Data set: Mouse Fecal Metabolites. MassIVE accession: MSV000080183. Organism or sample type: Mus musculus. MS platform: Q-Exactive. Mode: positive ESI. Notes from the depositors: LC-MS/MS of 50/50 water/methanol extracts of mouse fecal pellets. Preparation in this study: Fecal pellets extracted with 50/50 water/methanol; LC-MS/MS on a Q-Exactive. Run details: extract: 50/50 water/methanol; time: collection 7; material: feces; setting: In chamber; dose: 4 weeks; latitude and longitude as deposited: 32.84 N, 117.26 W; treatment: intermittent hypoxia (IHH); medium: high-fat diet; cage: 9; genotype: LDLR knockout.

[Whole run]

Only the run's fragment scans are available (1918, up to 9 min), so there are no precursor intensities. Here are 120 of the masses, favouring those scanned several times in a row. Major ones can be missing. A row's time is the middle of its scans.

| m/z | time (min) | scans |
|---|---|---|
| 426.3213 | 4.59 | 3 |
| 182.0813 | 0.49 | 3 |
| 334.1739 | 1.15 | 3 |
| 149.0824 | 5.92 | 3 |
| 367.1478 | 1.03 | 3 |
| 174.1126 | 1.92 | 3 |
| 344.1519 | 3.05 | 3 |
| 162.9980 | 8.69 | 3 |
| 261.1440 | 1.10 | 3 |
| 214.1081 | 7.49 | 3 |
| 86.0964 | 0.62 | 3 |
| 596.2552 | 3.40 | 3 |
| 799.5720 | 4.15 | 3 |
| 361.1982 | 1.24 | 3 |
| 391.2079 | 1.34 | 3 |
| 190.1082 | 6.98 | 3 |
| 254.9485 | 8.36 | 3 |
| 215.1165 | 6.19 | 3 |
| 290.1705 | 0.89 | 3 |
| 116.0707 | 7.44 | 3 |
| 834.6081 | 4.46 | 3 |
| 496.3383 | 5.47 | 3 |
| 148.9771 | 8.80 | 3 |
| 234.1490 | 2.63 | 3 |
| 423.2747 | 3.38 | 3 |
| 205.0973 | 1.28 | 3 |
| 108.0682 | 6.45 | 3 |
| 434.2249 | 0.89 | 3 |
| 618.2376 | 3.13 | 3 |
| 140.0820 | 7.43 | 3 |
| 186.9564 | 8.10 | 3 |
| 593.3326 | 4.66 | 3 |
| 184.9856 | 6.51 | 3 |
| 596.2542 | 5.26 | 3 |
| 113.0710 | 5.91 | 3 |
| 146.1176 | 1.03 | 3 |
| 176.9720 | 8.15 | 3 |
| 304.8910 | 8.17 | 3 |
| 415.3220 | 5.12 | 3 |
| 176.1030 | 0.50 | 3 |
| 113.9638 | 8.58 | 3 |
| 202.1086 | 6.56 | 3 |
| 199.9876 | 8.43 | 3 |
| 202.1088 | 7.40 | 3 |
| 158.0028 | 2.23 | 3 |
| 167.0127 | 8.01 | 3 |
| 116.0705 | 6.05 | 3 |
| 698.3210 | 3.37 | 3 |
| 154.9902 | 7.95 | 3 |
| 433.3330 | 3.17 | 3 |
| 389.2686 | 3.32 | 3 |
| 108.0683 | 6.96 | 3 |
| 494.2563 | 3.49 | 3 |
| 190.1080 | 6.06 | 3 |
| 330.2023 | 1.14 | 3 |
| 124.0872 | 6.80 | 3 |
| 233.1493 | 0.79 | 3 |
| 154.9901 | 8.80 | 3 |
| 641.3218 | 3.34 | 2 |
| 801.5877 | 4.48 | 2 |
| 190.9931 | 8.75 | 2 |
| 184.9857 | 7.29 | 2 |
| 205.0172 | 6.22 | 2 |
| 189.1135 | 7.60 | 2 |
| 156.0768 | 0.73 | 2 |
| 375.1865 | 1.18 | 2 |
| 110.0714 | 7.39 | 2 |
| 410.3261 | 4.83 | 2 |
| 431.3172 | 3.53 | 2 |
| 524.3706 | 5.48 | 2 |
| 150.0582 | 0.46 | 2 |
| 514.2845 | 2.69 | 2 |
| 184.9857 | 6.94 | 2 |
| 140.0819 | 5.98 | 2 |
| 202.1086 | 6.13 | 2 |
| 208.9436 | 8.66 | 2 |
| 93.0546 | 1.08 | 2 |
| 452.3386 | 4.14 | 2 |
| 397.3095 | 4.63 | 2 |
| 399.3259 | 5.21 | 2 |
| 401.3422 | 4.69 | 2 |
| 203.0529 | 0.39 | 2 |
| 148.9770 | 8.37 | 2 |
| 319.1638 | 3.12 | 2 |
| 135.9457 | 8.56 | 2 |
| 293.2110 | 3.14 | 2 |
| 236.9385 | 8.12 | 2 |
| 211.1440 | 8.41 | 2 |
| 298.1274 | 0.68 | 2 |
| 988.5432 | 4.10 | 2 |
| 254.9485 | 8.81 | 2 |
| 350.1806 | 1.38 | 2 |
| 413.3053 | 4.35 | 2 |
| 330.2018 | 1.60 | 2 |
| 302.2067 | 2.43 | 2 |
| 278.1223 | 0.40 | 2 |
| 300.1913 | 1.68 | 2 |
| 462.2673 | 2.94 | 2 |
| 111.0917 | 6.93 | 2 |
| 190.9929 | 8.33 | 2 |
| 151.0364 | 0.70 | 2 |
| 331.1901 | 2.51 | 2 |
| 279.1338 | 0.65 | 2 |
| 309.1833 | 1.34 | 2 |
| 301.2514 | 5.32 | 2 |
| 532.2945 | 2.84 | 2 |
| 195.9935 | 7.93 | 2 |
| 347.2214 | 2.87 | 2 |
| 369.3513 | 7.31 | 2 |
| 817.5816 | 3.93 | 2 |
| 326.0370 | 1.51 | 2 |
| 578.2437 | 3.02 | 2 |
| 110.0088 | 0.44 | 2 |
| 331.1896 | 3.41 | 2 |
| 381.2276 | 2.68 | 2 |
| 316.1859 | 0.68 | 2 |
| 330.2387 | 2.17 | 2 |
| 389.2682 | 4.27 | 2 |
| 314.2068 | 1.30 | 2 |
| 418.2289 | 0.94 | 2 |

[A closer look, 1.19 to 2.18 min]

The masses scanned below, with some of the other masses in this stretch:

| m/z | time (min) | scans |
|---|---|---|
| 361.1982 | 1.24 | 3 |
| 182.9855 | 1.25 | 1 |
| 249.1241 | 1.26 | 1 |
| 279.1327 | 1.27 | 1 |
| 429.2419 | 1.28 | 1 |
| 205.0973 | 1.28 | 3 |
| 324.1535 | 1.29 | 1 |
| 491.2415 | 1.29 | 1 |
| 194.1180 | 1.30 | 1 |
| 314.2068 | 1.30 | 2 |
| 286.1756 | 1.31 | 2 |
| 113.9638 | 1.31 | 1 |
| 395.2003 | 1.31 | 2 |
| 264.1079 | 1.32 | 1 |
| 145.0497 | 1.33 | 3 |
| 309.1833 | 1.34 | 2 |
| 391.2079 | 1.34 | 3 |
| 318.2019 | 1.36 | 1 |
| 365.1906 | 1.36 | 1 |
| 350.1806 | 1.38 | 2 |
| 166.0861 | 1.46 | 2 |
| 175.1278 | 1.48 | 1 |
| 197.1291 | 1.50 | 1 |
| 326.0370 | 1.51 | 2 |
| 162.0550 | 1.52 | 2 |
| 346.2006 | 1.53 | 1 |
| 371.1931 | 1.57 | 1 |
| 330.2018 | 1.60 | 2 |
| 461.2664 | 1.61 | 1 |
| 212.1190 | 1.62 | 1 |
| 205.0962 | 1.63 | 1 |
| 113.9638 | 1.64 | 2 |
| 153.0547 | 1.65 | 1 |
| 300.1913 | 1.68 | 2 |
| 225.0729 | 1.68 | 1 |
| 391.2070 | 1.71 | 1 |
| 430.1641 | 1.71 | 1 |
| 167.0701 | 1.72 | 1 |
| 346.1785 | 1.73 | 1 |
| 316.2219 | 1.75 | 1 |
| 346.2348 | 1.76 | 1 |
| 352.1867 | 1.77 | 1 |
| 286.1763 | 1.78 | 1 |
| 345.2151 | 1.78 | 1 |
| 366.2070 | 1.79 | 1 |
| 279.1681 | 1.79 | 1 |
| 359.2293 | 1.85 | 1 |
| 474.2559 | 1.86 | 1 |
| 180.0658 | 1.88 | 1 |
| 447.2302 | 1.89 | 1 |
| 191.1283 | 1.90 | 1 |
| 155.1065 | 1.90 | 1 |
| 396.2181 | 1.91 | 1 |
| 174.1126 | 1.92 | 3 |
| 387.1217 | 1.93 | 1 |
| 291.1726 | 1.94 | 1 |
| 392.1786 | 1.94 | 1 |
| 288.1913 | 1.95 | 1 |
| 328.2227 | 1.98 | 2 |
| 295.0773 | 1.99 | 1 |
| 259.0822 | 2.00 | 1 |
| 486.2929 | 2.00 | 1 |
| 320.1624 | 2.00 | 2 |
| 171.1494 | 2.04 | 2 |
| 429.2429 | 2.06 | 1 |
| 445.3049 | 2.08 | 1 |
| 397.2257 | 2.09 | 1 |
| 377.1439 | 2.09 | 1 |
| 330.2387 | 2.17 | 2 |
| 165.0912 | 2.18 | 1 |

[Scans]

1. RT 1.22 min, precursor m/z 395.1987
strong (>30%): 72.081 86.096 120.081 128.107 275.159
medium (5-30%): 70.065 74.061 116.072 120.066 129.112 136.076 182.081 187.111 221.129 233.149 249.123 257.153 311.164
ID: By mass alone: 120.081 C8H10N+, 86.096 C5H12N+, 74.061 C3H8NO+, 72.081 C4H10N+, 70.065 C4H8N+. Commonly read as 120.081 (phenylalanine immonium), 86.096 (leucine or isoleucine immonium), 70.065 (proline immonium), though other structures fit. Ranked ion formulas (unconfirmed): C20H31N2O4S+ 0.13. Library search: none.

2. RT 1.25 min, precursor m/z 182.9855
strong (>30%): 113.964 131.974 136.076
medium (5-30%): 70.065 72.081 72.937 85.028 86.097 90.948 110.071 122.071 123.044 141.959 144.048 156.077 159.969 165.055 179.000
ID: Likely iron adduct ion: FeC5H7N2O2+. (p = 0.95)

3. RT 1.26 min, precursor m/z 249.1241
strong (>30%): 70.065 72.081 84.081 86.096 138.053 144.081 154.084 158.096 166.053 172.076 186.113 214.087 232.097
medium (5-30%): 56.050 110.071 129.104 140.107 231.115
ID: C13H17N2O3+; most likely C13H16N2O3 as [M+H]+. No structure assigned. (p = 0.74).
Peak assignments:
  56.050 = C3H6N+
  70.065 = C4H8N+
  72.081 = C4H10N+
  84.081 = C5H10N+
  86.096 = C5H12N+
  140.107 = C8H14NO+
  144.081 = C10H10N+
  158.096 = C11H12N+ loss of C2H5NO3
  172.076 = C11H10NO+ loss of C2H7NO2
  214.087 = C13H12NO2+ loss of H2O + NH3
  231.115 = C13H15N2O2+ loss of H2O
  232.097 = C13H14NO3+ loss of NH3

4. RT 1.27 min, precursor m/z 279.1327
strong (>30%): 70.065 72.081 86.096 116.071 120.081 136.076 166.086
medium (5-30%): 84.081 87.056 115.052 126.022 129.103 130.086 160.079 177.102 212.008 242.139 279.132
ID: Likely tyrosyl-proline, NC(Cc1ccc(O)cc1)C(=O)N1CCCC1C(=O)O or a close isomer (C14H18N2O4, [M+H]+). (p = 0.87). Class: Carboxylic acids and derivatives.
Peak assignments:
  70.065 = C4H8N+
  72.081 = C4H10N+
  84.081 = C5H10N+
  86.096 = C5H12N+
  87.056 = C3H7N2O+
  116.071 = C5H10NO2+
  120.081 = C8H10N+
  129.103 = C6H13N2O+
  130.086 = C6H12NO2+
  136.076 = C8H10NO+
  166.086 = C9H12NO2+
  177.102 = C10H13N2O+
  279.132 = C14H19N2O4+ precursor

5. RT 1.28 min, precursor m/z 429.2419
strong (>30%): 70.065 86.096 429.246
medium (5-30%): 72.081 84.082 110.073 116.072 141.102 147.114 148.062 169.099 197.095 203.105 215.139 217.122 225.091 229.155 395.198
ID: By mass alone: 116.072 C5H10NO2+, 86.096 C5H12N+, 84.082 C5H10N+, 72.081 C4H10N+, 70.065 C4H8N+. Commonly read as 86.096 (leucine or isoleucine immonium), 70.065 (proline immonium), though other structures fit. Formula: undetermined. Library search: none.

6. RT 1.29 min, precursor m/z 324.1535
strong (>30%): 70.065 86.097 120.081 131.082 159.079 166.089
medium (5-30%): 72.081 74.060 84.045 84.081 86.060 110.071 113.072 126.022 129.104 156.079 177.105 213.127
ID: [M+H]+ of C15H21N3O5; a weak lead is Gly-Thr-Phe, CC(O)C(NC(=O)CN)C(=O)NC(Cc1ccccc1)C(=O)O or something close to it. (p = 0.62). Class: Carboxylic acids and derivatives.
Peak assignments:
  70.065 = C4H8N+
  72.081 = C4H10N+
  74.060 = C3H8NO+
  84.045 = C4H6NO+
  84.081 = C5H10N+
  86.060 = C4H8NO+
  86.097 = C5H12N+
  110.071 = C5H8N3+
  120.081 = C8H10N+
  131.082 = C5H11N2O2+

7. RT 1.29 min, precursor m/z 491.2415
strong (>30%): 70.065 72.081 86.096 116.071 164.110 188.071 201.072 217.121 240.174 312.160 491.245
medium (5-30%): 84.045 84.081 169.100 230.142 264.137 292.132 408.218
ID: By mass alone: 116.071 C5H10NO2+, 86.096 C5H12N+, 84.081 C5H10N+, 84.045 C4H6NO+, 72.081 C4H10N+, 70.065 C4H8N+. Commonly read as 86.096 (leucine or isoleucine immonium), 84.081 (lysine or pipecolate immonium), 84.045 (glutamate or glutamine fragment), though other structures fit. Formula: undetermined. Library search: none.

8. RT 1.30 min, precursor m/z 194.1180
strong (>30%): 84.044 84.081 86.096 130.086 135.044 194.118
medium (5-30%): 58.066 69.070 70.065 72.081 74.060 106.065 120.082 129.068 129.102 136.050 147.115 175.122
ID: Tentative composition C11H16NO2+. This scan alone may not settle the call. (p = 0.89).
Peak assignments:
  58.066 = C3H8N+
  69.070 = C5H9+
  70.065 = C4H8N+
  72.081 = C4H10N+
  74.060 = C3H8NO+
  84.044 = C4H6NO+
  84.081 = C5H10N+
  86.096 = C5H12N+
  106.065 = C7H8N+ loss of C4H8O2
  130.086 = C6H12NO2+ loss of C5H4
  135.044 = C8H7O2+ loss of C3H9N
  194.118 = C11H16NO2+ precursor

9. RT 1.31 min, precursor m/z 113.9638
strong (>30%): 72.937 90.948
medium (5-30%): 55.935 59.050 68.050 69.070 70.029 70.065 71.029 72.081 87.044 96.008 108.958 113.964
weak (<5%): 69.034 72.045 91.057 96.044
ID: Likely iron adduct ion: FeC2H4NO+. (p = 0.97)

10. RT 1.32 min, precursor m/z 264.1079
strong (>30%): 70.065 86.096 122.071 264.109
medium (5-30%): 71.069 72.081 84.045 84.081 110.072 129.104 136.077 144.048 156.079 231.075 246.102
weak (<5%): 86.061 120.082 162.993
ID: Tentative composition C11H14N5O3+. (p = 0.58).
Peak assignments:
  70.065 = C4H8N+
  72.081 = C4H10N+
  84.045 = C4H6NO+
  84.081 = C5H10N+
  86.061 = C4H8NO+
  110.072 = C5H8N3+
  120.082 = C8H10N+
  122.071 = C6H8N3+
  264.109 = C11H14N5O3+ precursor

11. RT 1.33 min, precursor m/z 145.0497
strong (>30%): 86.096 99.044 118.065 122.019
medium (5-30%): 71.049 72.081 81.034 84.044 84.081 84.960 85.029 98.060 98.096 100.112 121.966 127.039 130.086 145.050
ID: Neutral losses: H2O to 127.039, CH2O2 to 99.044, C2H2O3 to 71.049. By mass alone: 85.029 C4H5O2+, 84.044 C4H6NO+. Formula: undetermined. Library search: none.

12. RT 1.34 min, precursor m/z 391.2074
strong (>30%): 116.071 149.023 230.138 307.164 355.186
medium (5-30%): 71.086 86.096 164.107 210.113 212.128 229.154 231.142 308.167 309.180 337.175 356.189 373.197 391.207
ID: C17H31N2O8+; most likely C17H30N2O8 as [M+H]+. No structure assigned. (p = 0.86). Class: Carboxylic acids and derivatives. This scan alone may not settle the call.
Peak assignments:
  71.086 = C5H11+
  86.096 = C5H12N+
  116.071 = C5H10NO2+
  149.023 = C8H5O3+
  164.107 = C10H14NO+
  210.113 = C11H16NO3+
  212.128 = C11H18NO3+
  229.154 = C11H21N2O3+
  230.138 = C11H20NO4+
  307.164 = C16H23N2O4+
  309.180 = C16H25N2O4+
  337.175 = C17H25N2O5+ loss of 3 H2O
  355.186 = C17H27N2O6+ loss of 2 H2O
  373.197 = C17H29N2O7+ loss of H2O
  391.207 = C17H31N2O8+ precursor

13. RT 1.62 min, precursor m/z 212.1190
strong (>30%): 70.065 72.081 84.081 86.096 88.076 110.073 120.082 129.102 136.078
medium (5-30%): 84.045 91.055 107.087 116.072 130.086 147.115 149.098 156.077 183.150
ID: By mass alone: 91.055 C7H7+, 86.096 C5H12N+, 84.081 C5H10N+, 72.081 C4H10N+, 70.065 C4H8N+. Commonly read as 86.096 (leucine or isoleucine immonium), 84.081 (lysine or pipecolate immonium), 70.065 (proline immonium), though other structures fit. Formula: undetermined. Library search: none.

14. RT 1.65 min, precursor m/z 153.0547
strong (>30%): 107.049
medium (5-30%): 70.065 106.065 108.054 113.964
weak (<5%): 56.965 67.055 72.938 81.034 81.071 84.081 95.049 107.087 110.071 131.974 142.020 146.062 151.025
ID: C8H9O3+; most likely C8H8O3 as [M+H]+. No structure assigned. (p = 0.94).
Structure candidates for C8H8O3 [M+H]+, most likely first:
  3-Hydroxyphenylacetic acid, O=C(O)Cc1cccc(O)c1 (0.11)
  4-hydroxyphenylacetic acid, O=C(O)Cc1ccc(O)cc1 (0.08)
  Phenoxyacetic acid, O=C(O)COc1ccccc1 (0.03)
  2-Hydroxyphenylacetic acid, O=C(O)Cc1ccccc1O (0.03)
  not listed (0.75)
Peak assignments:
  107.049 = C7H7O+ loss of CH2O2

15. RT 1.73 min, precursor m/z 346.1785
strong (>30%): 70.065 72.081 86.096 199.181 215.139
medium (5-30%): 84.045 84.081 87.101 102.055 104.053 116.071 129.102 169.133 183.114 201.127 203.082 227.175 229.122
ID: C15H28N3O4S+; most likely C15H27N3O4S as [M+H]+. No structure assigned. (p = 0.94). Class: Carboxylic acids and derivatives.
Structure candidates for C15H27N3O4S [M+H]+, most likely first:
  Pro-Val-Met, CSCCC(NC(=O)C(NC(=O)C1CCCN1)C(C)C)C(=O)O (0.08)
  Pro-Met-Val, CSCCC(NC(=O)C1CCCN1)C(=O)NC(C(=O)O)C(C)C (0.03)
  not listed (0.89)
Peak assignments:
  70.065 = C4H8N+
  72.081 = C4H10N+
  84.045 = C4H6NO+
  84.081 = C5H10N+
  86.096 = C5H12N+
  102.055 = C4H8NO2+
  104.053 = C4H10NS+
  116.071 = C5H10NO2+
  129.102 = C6H13N2O+
  169.133 = C9H17N2O+
  183.114 = C9H15N2O2+
  199.181 = C11H23N2O+
  201.127 = C14H17O+
  215.139 = C10H19N2O3+
  227.175 = C12H23N2O2+

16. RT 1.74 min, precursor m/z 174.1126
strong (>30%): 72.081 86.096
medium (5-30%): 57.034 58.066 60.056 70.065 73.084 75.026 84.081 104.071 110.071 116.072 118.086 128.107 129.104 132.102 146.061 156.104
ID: C8H16NO3+; most likely C8H15NO3 as [M+H]+. No structure assigned. (p = 0.98). Class: Carboxylic acids and derivatives.
Peak assignments:
  57.034 = C3H5O+
  58.066 = C3H8N+
  70.065 = C4H8N+
  72.081 = C4H10N+
  84.081 = C5H10N+ loss of C3H6O3
  86.096 = C5H12N+ loss of C3H4O3
  104.071 = C4H10NO2+ loss of C4H6O
  118.086 = C5H12NO2+ loss of C3H4O
  128.107 = C7H14NO+ loss of CH2O2
  132.102 = C6H14NO2+ loss of C2H2O

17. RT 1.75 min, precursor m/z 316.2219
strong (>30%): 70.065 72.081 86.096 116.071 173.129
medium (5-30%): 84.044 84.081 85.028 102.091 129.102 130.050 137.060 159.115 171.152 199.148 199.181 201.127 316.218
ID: C15H30N3O4+; most likely C15H29N3O4 as [M+H]+. No structure assigned. (p = 0.97).
Peak assignments:
  70.065 = C4H8N+
  72.081 = C4H10N+
  84.044 = C4H6NO+
  84.081 = C5H10N+
  85.028 = C4H5O2+
  86.096 = C5H12N+
  102.091 = C5H12NO+
  116.071 = C5H10NO2+
  129.102 = C6H13N2O+
  130.050 = C5H8NO3+
  137.060 = C8H9O2+
  173.129 = C8H17N2O2+
  199.181 = C11H23N2O+
  201.127 = C14H17O+

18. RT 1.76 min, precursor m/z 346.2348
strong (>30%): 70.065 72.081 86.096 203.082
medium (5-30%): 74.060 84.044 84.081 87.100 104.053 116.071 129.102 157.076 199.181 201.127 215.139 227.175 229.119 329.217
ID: C16H32N3O5+; most likely C16H31N3O5 as [M+H]+. No structure assigned. (p = 0.93). Class: Polypeptides.
Peak assignments:
  70.065 = C4H8N+
  72.081 = C4H10N+
  74.060 = C3H8NO+
  84.044 = C4H6NO+
  84.081 = C5H10N+
  86.096 = C5H12N+
  116.071 = C5H10NO2+
  129.102 = C6H13N2O+
  157.076 = C10H9N2+
  199.181 = C11H23N2O+
  201.127 = C14H17O+
  215.139 = C10H19N2O3+
  227.175 = C12H23N2O2+
  229.119 = C10H17N2O4+

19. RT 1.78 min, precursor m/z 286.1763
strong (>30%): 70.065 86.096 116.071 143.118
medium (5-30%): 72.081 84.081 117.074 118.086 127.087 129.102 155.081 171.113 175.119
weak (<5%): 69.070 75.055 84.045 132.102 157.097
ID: Level 3: related to the [M+H]+ ion of Leucylproline, CC(C)CC(N)C(=O)N1CCCC1C(=O)O, with +C2H3NO (+57.0215 Da). Likely C13H23N3O4, observed as [M+H]+. The scaffold is a hypothesis.
Peak assignments:
  69.070 = C5H9+
  70.065 = C4H8N+
  72.081 = C4H10N+
  84.045 = C4H6NO+
  84.081 = C5H10N+
  86.096 = C5H12N+
  116.071 = C5H10NO2+
  127.087 = C6H11N2O+
  129.102 = C6H13N2O+
  132.102 = C6H14NO2+
  143.118 = C7H15N2O+

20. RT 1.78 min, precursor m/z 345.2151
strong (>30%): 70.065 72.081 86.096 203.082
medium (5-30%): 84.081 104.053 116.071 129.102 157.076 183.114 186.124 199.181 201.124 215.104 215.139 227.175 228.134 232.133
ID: C15H29N4O5+; most likely C15H28N4O5 as [M+H]+. No structure assigned. (p = 0.96).
Structure candidates for C15H28N4O5 [M+H]+, most likely first:
  Leu-Asn-Val, CC(C)CC(N)C(=O)NC(CC(N)=O)C(=O)NC(C(=O)O)C(C)C (0.11)
  Ile-Asn-Val, CCC(C)C(N)C(=O)NC(CC(N)=O)C(=O)NC(C(=O)O)C(C)C (0.10)
  not listed (0.79)
Peak assignments:
  70.065 = C4H8N+
  72.081 = C4H10N+
  84.081 = C5H10N+
  86.096 = C5H12N+
  116.071 = C5H10NO2+
  129.102 = C6H13N2O+
  157.076 = C10H9N2+
  183.114 = C9H15N2O2+
  186.124 = C8H16N3O2+
  199.181 = C11H23N2O+
  201.124 = C9H17N2O3+
  215.104 = C9H15N2O4+
  215.139 = C10H19N2O3+
  227.175 = C12H23N2O2+
  228.134 = C10H18N3O3+
  232.133 = C14H18NO2+

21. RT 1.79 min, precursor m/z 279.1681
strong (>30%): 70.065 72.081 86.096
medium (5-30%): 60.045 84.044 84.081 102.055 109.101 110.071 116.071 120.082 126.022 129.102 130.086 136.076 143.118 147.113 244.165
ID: Formula C15H22N2O3, ion [M+H]+. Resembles H-Leu-Phe-OH (CC(C)CC(N)C(=O)NC(Cc1ccccc1)C(=O)O) but not peak for peak; possibly an isomer. Class: Carboxylic acids and derivatives.
Peak assignments:
  60.045 = C2H6NO+
  70.065 = C4H8N+
  72.081 = C4H10N+
  84.044 = C4H6NO+
  84.081 = C5H10N+
  86.096 = C5H12N+
  116.071 = C5H10NO2+
  129.102 = C6H13N2O+
  130.086 = C6H12NO2+
  136.076 = C8H10NO+
  147.113 = C6H15N2O2+

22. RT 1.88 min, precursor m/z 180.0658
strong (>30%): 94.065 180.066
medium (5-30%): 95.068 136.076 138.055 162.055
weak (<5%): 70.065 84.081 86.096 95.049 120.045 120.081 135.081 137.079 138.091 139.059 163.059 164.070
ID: C9H9NO3, seen as [M+H]+. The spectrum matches 4-Acetamidobenzoic acid, CC(=O)Nc1ccc(C(=O)O)cc1 (MSI level 2). (Benzenoids / Benzene and substituted derivatives).
Peak assignments:
  94.065 = C6H8N+ loss of C3H2O3
  120.045 = C7H6NO+ loss of C2H4O2
  136.076 = C8H10NO+ loss of CO2
  138.055 = C7H8NO2+ loss of C2H2O
  162.055 = C9H8NO2+ loss of H2O
  180.066 = C9H10NO3+ precursor

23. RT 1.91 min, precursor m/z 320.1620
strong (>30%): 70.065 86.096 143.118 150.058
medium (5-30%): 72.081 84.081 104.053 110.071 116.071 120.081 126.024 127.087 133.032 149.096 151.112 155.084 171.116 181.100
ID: C13H26N3O4S+; most likely C13H25N3O4S as [M+H]+. No structure assigned. (p = 0.96).
Structure candidates for C13H25N3O4S [M+H]+, most likely first:
  Gly-Leu-Met, CSCCC(NC(=O)C(CC(C)C)NC(=O)CN)C(=O)O (0.21)
  Gly-Ile-Met, CCC(C)C(NC(=O)CN)C(=O)NC(CCSC)C(=O)O (0.04)
  not listed (0.75)
Peak assignments:
  70.065 = C4H8N+
  72.081 = C4H10N+
  84.081 = C5H10N+
  86.096 = C5H12N+
  104.053 = C4H10NS+
  110.071 = C5H8N3+
  116.071 = C5H10NO2+
  120.081 = C8H10N+
  127.087 = C6H11N2O+
  133.032 = C5H9O2S+
  143.118 = C7H15N2O+
  149.096 = C10H13O+
  150.058 = C5H12NO2S+
  151.112 = C10H15O+
  181.100 = C6H17N2O2S+

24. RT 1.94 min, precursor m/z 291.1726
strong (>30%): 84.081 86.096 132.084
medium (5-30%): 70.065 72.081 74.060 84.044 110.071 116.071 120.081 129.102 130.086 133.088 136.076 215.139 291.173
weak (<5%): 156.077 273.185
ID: C13H27N2O3S+; most likely C13H26N2O3S as [M+H]+. No structure assigned. (p = 0.92). Class: Carboxylic acids and derivatives.
Peak assignments:
  70.065 = C4H8N+
  72.081 = C4H10N+
  74.060 = C3H8NO+
  84.044 = C4H6NO+
  84.081 = C5H10N+
  86.096 = C5H12N+
  116.071 = C5H10NO2+
  120.081 = C8H10N+
  129.102 = C6H13N2O+
  130.086 = C6H12NO2+
  132.084 = C6H14NS+
  136.076 = C8H10NO+
  215.139 = C10H19N2O3+ loss of C3H8S
  291.173 = C13H27N2O3S+ precursor

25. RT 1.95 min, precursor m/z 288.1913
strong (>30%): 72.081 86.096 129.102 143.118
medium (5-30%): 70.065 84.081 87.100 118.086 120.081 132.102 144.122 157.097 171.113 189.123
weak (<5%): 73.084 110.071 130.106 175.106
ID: C13H26N3O4+; most likely C13H25N3O4 as [M+H]+. No structure assigned. (p = 0.91). Class: Carboxylic acids and derivatives.
Structure candidates for C13H25N3O4 [M+H]+, most likely first:
  Gly-Val-Leu, CC(C)CC(NC(=O)C(NC(=O)CN)C(C)C)C(=O)O (0.31)
  Gly-Val-Ile, CCC(C)C(NC(=O)C(NC(=O)CN)C(C)C)C(=O)O (0.07)
  not listed (0.62)
Peak assignments:
  70.065 = C4H8N+
  72.081 = C4H10N+
  84.081 = C5H10N+
  86.096 = C5H12N+
  110.071 = C5H8N3+
  118.086 = C5H12NO2+
  120.081 = C8H10N+
  129.102 = C6H13N2O+
  132.102 = C6H14NO2+
  143.118 = C7H15N2O+
  157.097 = C7H13N2O2+
  171.113 = C8H15N2O2+
  189.123 = C8H17N2O3+ loss of C5H9NO

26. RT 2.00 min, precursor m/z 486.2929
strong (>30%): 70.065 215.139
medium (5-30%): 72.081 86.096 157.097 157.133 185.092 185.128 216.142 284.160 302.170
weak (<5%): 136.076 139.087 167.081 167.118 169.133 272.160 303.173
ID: C22H40N5O7+; most likely C22H39N5O7 as [M+H]+. No structure assigned. (p = 1.00). Class: Polypeptides.
Structure candidates for C22H39N5O7 [M+H]+, most likely first:
  CC(C)CC(NC(=O)C(C)N)C(=O)NC(CO)C(=O)N1CCCC1C(=O)NC(C(=O)O)C(C)C (in silico) (0.06)
  CC(C)CC(N)C(=O)NC(C)C(=O)NC(CO)C(=O)N1CCCC1C(=O)NC(C(=O)O)C(C)C (in silico) (0.06)
  not listed (0.88)
Peak assignments:
  70.065 = C4H8N+
  72.081 = C4H10N+
  86.096 = C5H12N+
  157.097 = C7H13N2O2+
  157.133 = C8H17N2O+
  185.092 = C8H13N2O3+
  185.128 = C9H17N2O2+
  215.139 = C10H19N2O3+
  284.160 = C13H22N3O4+
  302.170 = C13H24N3O5+

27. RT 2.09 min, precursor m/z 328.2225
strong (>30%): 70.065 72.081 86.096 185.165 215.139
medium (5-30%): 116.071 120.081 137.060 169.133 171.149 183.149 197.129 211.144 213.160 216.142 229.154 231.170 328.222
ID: C16H30N3O4+; most likely C16H29N3O4 as [M+H]+. No structure assigned. (p = 0.99). Class: Carboxylic acids and derivatives.
Structure candidates for C16H29N3O4 [M+H]+, most likely first:
  Ile-Val-Pro, CCC(C)C(N)C(=O)NC(C(=O)N1CCCC1C(=O)O)C(C)C (0.08)
  Leu-Val-Pro, CC(C)CC(N)C(=O)NC(C(=O)N1CCCC1C(=O)O)C(C)C (0.05)
  not listed (0.87)
Peak assignments:
  70.065 = C4H8N+
  72.081 = C4H10N+
  86.096 = C5H12N+
  116.071 = C5H10NO2+
  120.081 = C8H10N+
  137.060 = C8H9O2+
  169.133 = C9H17N2O+
  171.149 = C9H19N2O+
  183.149 = C10H19N2O+
  185.165 = C10H21N2O+
  197.129 = C10H17N2O2+
  211.144 = C11H19N2O2+
  213.160 = C11H21N2O2+
  215.139 = C10H19N2O3+
  229.154 = C11H21N2O3+ loss of C5H9NO
  231.170 = C11H23N2O3+ loss of C5H7NO
  328.222 = C16H30N3O4+ precursor

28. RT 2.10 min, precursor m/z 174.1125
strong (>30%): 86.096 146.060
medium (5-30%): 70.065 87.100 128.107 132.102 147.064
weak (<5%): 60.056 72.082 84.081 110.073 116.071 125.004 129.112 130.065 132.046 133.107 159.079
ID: C8H16NO3+; most likely C8H15NO3 as [M+H]+. No structure assigned. (p = 1.00). Class: Carboxylic acids and derivatives.
Structure candidates for C8H15NO3 [M+H]+, most likely first:
  N-acetyl-l-leucine, CC(=O)NC(CC(C)C)C(=O)O (0.24)
  N-Acetyl-allo-isoleucine, CCC(C)C(NC(C)=O)C(=O)O (0.12)
  N-acetyl-d-norleucine, CCCCC(NC(C)=O)C(=O)O (0.10)
  not listed (0.54)
Peak assignments:
  70.065 = C4H8N+
  86.096 = C5H12N+ loss of C3H4O3
  128.107 = C7H14NO+ loss of CH2O2
  132.102 = C6H14NO2+ loss of C2H2O

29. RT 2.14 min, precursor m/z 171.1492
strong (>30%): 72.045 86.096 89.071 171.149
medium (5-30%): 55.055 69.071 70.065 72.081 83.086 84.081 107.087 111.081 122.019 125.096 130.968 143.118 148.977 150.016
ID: C9H19N2O+; most likely C9H18N2O as [M+H]+. No structure assigned. (p = 0.91).
Structure candidates for C9H18N2O [M+H]+, most likely first:
  3-Cyclohexyl-1,1-dimethylurea, CN(C)C(=O)NC1CCCCC1 (0.16)
  not listed (0.84)
Peak assignments:
  55.055 = C4H7+
  69.071 = C5H9+
  70.065 = C4H8N+
  72.045 = C3H6NO+ loss of C6H13N
  72.081 = C4H10N+ loss of C5H9NO
  83.086 = C6H11+ loss of C3H8N2O
  84.081 = C5H10N+ loss of C4H9NO
  86.096 = C5H12N+ loss of C4H7NO
  89.071 = C3H9N2O+ loss of C6H10
  107.087 = C8H11+
  111.081 = C7H11O+ loss of C2H8N2
  125.096 = C8H13O+ loss of CH6N2
  143.118 = C7H15N2O+ loss of C2H4
  171.149 = C9H19N2O+ precursor

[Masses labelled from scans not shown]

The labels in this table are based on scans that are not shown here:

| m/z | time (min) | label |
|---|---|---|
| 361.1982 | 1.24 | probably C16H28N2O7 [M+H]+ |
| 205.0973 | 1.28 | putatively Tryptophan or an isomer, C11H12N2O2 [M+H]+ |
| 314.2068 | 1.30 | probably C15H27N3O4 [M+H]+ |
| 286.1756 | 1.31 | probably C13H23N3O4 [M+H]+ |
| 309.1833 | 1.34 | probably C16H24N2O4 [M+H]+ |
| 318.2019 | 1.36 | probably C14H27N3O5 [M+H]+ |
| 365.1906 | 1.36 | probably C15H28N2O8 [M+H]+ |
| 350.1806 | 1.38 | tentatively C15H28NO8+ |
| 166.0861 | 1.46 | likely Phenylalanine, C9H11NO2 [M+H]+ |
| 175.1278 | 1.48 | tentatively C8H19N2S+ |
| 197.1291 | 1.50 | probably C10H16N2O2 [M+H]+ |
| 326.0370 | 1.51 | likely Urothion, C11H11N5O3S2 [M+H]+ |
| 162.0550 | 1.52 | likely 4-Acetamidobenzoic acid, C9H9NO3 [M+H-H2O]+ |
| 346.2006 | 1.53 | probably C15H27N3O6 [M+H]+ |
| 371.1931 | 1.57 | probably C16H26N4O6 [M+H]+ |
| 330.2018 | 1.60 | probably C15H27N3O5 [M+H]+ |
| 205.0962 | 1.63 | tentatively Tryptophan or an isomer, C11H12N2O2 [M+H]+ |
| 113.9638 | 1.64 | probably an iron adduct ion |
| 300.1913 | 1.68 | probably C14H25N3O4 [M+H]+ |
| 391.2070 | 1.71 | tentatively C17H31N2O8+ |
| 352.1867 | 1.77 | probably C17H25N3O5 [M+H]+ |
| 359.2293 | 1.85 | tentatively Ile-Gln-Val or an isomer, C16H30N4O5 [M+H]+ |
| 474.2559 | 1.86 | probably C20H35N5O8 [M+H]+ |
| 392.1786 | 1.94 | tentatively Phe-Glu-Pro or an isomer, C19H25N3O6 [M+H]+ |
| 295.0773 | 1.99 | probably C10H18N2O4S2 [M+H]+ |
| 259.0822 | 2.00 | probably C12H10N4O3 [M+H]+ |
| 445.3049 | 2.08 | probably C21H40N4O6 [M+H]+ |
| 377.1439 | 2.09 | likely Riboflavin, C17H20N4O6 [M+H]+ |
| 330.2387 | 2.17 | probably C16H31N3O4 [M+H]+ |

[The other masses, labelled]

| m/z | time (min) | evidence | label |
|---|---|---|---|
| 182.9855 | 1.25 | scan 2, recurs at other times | probably an iron adduct ion (perhaps background, or a peak's tail) |
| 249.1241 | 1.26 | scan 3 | probably C13H16N2O3 [M+H]+ |
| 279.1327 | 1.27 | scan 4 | likely tyrosyl-proline or an isomer, C14H18N2O4 [M+H]+ |
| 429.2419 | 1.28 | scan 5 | unknown |
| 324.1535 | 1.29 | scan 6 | tentatively Gly-Thr-Phe or an isomer, C15H21N3O5 [M+H]+ |
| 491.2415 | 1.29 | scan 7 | unknown |
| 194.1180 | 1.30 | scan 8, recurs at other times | tentatively C11H16NO2+ (perhaps background, or a peak's tail) |
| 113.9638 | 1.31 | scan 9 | probably an iron adduct ion |
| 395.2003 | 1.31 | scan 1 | unknown |
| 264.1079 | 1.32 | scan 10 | tentatively C11H14N5O3+ |
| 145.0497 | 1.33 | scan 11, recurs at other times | unknown (perhaps background, or a peak's tail) |
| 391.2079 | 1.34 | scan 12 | probably C17H30N2O8 [M+H]+ |
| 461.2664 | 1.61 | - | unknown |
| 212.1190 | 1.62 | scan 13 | unknown |
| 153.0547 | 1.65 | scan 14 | probably C8H8O3 [M+H]+ |
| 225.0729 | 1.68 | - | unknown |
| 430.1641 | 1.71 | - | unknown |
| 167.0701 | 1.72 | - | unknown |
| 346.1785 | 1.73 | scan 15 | probably C15H27N3O4S [M+H]+ |
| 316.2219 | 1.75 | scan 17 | probably C15H29N3O4 [M+H]+ |
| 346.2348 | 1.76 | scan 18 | probably C16H31N3O5 [M+H]+ |
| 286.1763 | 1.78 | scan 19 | probably C13H23N3O4 [M+H]+ |
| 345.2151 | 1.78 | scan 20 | probably C15H28N4O5 [M+H]+ |
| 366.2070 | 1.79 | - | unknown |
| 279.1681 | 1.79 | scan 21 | tentatively H-Leu-Phe-OH or an isomer, C15H22N2O3 [M+H]+ |
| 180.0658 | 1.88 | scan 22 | putatively 4-Acetamidobenzoic acid, C9H9NO3 [M+H]+ |
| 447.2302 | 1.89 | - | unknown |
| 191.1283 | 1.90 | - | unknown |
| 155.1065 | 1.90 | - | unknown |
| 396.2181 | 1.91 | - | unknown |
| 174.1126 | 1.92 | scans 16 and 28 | probably C8H15NO3 [M+H]+ |
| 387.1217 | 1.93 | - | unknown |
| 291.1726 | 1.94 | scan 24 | probably C13H26N2O3S [M+H]+ |
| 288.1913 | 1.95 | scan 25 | probably C13H25N3O4 [M+H]+ |
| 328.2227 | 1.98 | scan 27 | probably C16H29N3O4 [M+H]+ |
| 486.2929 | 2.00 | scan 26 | probably C22H39N5O7 [M+H]+ |
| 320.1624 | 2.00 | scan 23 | probably C13H25N3O4S [M+H]+ |
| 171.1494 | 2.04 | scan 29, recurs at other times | probably C9H18N2O [M+H]+ (perhaps background, or a peak's tail) |
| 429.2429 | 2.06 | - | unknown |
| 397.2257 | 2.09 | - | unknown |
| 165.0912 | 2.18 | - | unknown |